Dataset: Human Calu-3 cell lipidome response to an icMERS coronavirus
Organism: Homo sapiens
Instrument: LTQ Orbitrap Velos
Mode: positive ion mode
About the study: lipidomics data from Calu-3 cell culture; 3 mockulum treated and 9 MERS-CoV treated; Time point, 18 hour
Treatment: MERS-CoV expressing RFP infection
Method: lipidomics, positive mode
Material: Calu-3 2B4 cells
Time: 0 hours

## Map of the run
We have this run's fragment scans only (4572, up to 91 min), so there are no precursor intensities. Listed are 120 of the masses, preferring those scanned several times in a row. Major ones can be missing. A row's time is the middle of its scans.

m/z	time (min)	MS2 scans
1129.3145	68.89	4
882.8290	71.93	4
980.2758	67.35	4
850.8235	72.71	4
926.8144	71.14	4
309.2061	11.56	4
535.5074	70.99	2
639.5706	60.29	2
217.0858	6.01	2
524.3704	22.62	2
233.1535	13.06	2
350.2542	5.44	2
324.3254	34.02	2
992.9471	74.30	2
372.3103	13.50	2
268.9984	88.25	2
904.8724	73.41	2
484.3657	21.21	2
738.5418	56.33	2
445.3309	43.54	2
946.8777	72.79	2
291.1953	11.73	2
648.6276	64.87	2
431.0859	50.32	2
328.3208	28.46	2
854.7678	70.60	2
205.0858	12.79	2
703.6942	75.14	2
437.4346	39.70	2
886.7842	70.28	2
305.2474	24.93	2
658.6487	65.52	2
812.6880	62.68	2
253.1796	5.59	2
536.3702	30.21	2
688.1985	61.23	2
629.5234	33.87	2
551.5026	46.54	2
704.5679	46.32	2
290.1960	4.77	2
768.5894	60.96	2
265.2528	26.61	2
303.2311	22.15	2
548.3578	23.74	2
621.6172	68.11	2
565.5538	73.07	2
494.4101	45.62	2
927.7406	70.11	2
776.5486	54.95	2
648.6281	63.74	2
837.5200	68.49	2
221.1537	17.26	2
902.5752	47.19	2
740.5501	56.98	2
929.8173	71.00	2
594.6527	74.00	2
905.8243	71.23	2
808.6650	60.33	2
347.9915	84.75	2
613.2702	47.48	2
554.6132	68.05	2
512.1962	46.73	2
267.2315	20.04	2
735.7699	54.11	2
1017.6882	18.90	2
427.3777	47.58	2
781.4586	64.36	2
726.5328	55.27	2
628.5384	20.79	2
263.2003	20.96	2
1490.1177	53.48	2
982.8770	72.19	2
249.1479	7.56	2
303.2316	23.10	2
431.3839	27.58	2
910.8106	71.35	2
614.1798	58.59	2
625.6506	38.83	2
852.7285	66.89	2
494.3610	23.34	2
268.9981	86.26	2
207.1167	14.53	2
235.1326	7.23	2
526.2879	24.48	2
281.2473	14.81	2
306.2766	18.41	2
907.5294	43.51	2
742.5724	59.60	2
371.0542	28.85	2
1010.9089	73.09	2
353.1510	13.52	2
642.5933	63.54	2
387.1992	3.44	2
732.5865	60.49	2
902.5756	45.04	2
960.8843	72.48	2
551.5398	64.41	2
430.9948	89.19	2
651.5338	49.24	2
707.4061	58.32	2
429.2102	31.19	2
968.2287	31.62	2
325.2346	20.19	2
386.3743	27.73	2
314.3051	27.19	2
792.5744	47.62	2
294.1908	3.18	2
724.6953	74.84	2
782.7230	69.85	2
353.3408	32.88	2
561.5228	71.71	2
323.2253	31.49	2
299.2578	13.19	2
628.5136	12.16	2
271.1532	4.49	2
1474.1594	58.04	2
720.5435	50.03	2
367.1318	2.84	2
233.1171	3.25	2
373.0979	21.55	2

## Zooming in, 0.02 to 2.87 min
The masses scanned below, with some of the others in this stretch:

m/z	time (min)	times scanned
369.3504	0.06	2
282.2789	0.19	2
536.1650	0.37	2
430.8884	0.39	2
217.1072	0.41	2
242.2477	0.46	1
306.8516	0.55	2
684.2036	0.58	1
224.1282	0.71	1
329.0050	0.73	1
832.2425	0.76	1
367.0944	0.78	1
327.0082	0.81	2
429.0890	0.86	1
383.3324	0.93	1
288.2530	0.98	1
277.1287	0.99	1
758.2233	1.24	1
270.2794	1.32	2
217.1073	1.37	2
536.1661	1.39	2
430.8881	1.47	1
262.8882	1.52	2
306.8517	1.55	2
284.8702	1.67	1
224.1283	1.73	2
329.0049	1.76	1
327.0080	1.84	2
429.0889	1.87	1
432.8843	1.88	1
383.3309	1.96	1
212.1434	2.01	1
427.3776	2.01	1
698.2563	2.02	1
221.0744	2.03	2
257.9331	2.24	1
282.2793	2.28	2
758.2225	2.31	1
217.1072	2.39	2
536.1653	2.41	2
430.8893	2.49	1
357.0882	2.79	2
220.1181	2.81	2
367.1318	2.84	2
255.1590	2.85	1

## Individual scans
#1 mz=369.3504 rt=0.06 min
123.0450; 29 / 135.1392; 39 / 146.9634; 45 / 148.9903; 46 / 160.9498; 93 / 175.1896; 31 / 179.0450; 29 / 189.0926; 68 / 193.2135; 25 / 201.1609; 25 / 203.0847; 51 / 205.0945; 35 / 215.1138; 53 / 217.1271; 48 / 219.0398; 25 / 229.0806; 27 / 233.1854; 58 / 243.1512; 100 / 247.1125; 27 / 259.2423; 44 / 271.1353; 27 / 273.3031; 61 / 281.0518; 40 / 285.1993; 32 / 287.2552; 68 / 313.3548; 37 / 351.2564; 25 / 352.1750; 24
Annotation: Tentative composition C27H45+. A better scan would help confirm this. Some main peaks are unassigned, so the spectrum may be mixed.

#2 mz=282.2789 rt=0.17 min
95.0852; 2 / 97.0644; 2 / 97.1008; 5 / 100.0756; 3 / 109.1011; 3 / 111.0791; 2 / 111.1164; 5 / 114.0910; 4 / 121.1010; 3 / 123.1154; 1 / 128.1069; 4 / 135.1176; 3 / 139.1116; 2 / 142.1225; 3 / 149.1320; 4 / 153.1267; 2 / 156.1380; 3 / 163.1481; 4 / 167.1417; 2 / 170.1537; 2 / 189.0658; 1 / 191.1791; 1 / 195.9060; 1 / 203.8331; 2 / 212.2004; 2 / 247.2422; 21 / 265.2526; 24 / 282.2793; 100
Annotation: A weak lead: FA 18:1 amide, C18H35NO, [M+H]+.
Peaks: 95.0852: C7H11+ loss of C11H25NO | 97.0644: C6H9O+ loss of C12H27N | 97.1008: C7H13+ loss of C11H23NO | 100.0756: C5H10NO+ loss of C13H26 | 109.1011: C8H13+ loss of C10H23NO | 111.1164: C8H15+ loss of C10H21NO | 114.0910: C6H12NO+ loss of C12H24 | 121.1010: C9H13+ | 128.1069: C7H14NO+ loss of C11H22 | 135.1176: C10H15+ | 139.1116: C9H15O+ loss of C9H21N | 142.1225: C8H16NO+ loss of C10H20 | 149.1320: C11H17+ | 153.1267: C10H17O+ loss of C8H19N | 156.1380: C9H18NO+ loss of C9H18 | 170.1537: C10H20NO+ loss of C8H16 | 212.2004: C13H26NO+ loss of C5H10 | 247.2422: C18H31+ loss of H2O + NH3 | 265.2526: C18H33O+ loss of NH3 | 282.2793: C18H36NO+ (precursor)

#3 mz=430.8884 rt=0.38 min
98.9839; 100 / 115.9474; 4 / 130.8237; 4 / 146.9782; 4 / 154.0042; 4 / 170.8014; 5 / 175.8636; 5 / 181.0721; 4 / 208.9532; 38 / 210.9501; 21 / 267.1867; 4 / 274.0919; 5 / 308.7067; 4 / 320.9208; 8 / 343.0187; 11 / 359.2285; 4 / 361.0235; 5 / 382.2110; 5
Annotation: Likely inorganic or metal-containing ion.

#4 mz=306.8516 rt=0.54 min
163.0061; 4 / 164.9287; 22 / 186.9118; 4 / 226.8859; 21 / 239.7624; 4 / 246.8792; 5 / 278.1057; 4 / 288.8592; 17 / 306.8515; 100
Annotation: Likely inorganic or metal-containing ion. A better scan would help confirm this.

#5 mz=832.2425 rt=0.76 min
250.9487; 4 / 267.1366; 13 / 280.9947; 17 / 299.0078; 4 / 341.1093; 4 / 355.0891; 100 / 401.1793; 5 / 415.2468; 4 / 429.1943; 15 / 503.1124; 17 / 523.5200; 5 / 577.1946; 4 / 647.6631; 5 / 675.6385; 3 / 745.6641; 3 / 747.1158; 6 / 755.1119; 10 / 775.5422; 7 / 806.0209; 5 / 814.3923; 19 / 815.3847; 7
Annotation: Likely siloxane background ion. A better scan would help confirm this.

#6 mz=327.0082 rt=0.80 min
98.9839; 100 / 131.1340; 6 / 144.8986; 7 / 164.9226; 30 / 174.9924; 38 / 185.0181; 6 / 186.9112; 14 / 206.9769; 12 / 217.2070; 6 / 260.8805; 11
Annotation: Tentative composition C9H19Cl3O4P+.

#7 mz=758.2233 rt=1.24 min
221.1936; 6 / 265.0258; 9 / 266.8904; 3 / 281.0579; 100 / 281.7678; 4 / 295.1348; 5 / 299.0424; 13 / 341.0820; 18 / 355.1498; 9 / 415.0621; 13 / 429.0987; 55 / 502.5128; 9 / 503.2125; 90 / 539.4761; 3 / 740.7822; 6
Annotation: Likely siloxane background ion. A better scan would help confirm this.

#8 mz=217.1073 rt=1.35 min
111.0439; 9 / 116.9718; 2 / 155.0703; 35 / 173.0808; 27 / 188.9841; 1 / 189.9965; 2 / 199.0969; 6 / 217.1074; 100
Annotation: Formula candidates: C10H17O5+, score 0.88. Top candidate: [M+H]+ of C10H16O5. Assuming C10H17O5+: peaks explained: 199.0969 C10H15O4+, 173.0808 C8H13O4+, 155.0703 C8H11O3+, 111.0439 C6H7O2+. Neutral losses: H2O to 199.0969.

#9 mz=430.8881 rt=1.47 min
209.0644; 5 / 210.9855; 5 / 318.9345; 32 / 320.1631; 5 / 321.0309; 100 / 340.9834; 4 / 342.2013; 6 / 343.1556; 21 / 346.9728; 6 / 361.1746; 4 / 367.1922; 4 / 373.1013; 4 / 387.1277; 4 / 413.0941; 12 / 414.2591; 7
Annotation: Likely inorganic or metal-containing ion. A better scan would help confirm this.

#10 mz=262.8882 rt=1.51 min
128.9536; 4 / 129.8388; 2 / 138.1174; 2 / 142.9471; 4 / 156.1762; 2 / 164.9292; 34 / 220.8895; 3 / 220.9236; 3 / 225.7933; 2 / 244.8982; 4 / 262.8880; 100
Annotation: Likely inorganic or metal-containing ion.

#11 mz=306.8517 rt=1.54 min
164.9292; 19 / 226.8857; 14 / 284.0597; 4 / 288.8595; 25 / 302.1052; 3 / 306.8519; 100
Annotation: Likely inorganic or metal-containing ion. A better scan would help confirm this.

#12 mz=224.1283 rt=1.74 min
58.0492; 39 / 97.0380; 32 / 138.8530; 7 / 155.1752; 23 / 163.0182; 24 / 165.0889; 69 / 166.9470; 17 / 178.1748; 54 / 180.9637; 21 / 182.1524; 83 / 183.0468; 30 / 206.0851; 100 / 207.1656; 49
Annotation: Tentative composition C12H18NO3+. A better scan would help confirm this. Some main peaks are unassigned, so the spectrum may be mixed.

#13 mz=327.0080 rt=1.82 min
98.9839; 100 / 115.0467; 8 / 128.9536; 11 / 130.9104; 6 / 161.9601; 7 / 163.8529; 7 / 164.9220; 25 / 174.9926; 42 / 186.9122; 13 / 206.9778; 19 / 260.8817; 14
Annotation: Tentative composition C9H19Cl3O4P+.

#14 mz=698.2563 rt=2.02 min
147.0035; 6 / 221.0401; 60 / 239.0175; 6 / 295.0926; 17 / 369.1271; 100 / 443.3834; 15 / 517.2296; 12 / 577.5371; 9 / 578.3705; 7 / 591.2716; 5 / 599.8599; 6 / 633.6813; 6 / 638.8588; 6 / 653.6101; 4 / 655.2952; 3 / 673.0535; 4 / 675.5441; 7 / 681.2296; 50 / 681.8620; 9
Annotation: Formula candidates: C35H44N3O8S2+, score 0.42; C34H40N3O13+, score 0.18. Neutral losses: NH3 to 681.2296.

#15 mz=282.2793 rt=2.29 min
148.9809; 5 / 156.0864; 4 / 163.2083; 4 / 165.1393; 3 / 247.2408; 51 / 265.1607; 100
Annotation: Composition C18H36NO+; not identified further. A better scan would help confirm this. Some main peaks are unassigned, so the spectrum may be mixed.

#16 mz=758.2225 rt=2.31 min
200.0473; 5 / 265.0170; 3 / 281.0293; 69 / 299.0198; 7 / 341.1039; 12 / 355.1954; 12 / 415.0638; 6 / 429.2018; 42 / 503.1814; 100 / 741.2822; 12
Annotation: Likely siloxane background ion. A better scan would help confirm this.

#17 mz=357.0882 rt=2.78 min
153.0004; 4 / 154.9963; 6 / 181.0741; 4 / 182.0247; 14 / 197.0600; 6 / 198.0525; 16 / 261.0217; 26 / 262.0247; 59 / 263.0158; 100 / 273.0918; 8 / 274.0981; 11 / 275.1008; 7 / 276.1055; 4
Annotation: Composition C16H18N2NaO4S+; not identified further.

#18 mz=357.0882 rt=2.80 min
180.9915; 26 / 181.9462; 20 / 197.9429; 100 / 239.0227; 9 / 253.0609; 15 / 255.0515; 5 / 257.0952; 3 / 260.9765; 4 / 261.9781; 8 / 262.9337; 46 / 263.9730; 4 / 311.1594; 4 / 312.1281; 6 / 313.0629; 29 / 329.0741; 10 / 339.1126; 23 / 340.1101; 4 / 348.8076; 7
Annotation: Composition C16H18N2NaO4S+; not identified further. A better scan would help confirm this.

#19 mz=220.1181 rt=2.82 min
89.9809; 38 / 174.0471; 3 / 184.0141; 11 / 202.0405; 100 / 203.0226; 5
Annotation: Composition C9H18NO5+; not identified further. A better scan would help confirm this. Some main peaks are unassigned, so the spectrum may be mixed.

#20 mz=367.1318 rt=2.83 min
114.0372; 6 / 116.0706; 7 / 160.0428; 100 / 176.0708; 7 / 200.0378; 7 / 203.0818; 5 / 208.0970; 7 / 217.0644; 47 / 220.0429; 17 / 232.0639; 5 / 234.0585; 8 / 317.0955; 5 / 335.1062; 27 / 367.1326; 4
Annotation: [M+H]+ of C17H22N2O5S, probably COC(=O)C(NC(=O)Cc1ccccc1)C1NC(C(=O)O)C(C)(C)S1. Class: Carboxylic acids and derivatives.
Peaks: 114.0372: C5H8NS+ | 116.0706: C5H10NO2+ | 160.0428: C6H10NO2S+ from *C1NC(C(=O)O)C(C)(C)S1 | 176.0708: C10H10NO2+ loss of C7H13NO3S | 200.0378: C8H10NO3S+ loss of C9H13NO2 | 203.0818: C11H11N2O2+ loss of C6H12O3S | 208.0970: C11H14NO3+ from *C(NC(=O)Cc1ccccc1)C(=O)OC | 220.0429: C11H10NO2S+ loss of C6H13NO3 | 232.0639: C9H14NO4S+ from *C(C(=O)OC)C1NC(C(=O)O)C(C)(C)S1 | 234.0585: C12H12NO2S+ loss of C5H11NO3 | 317.0955: C16H17N2O3S+ | 335.1062: C16H19N2O4S+ loss of CH4O | 367.1326: C17H23N2O5S+ (precursor)
Structure candidates for C17H22N2O5S [M+H]+, most likely first: COC(=O)C(NC(=O)Cc1ccccc1)C1NC(C(=O)O)C(C)(C)S1, p=0.72 | none of these, p=0.28

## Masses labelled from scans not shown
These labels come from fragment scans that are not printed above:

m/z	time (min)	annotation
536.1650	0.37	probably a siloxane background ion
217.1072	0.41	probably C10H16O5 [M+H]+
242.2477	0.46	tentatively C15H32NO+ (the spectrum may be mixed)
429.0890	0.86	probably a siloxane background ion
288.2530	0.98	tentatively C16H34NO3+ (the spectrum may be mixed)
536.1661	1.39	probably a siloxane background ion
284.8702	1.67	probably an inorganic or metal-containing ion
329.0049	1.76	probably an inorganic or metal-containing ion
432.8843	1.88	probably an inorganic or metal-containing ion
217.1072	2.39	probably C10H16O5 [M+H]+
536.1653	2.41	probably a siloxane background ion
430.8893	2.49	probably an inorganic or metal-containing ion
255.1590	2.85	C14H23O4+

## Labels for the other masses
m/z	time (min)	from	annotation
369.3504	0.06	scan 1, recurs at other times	tentatively C27H45+ (the spectrum may be mixed) (perhaps background, or a peak's tail)
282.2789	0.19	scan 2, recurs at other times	tentatively FA 18:1 amide, C18H35NO [M+H]+, usually a lab contaminant (perhaps background, or a peak's tail)
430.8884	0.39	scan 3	probably an inorganic or metal-containing ion
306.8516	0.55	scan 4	probably an inorganic or metal-containing ion
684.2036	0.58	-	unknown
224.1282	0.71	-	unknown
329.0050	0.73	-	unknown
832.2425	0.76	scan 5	probably a siloxane background ion
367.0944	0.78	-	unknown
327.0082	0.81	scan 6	tentatively C9H19Cl3O4P+
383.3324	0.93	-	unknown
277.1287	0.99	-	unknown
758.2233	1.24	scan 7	probably a siloxane background ion
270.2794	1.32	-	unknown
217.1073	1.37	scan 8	unknown
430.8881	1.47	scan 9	probably an inorganic or metal-containing ion
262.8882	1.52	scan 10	probably an inorganic or metal-containing ion
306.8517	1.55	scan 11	probably an inorganic or metal-containing ion
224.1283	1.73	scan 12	tentatively C12H18NO3+ (the spectrum may be mixed)
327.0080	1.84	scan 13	tentatively C9H19Cl3O4P+
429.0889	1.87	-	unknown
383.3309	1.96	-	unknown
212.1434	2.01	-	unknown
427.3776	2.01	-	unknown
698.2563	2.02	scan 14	unknown
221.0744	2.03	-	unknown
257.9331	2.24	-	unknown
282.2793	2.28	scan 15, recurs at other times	probably C18H36NO+ (the spectrum may be mixed) (perhaps background, or a peak's tail)
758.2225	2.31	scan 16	probably a siloxane background ion
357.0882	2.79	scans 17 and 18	probably C16H18N2NaO4S+
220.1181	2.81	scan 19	probably C9H18NO5+ (the spectrum may be mixed)
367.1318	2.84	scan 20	likely COC(=O)C(NC(=O)Cc1ccccc1)C1NC(C(=O)O)C(C)(C)S1, C17H22N2O5S [M+H]+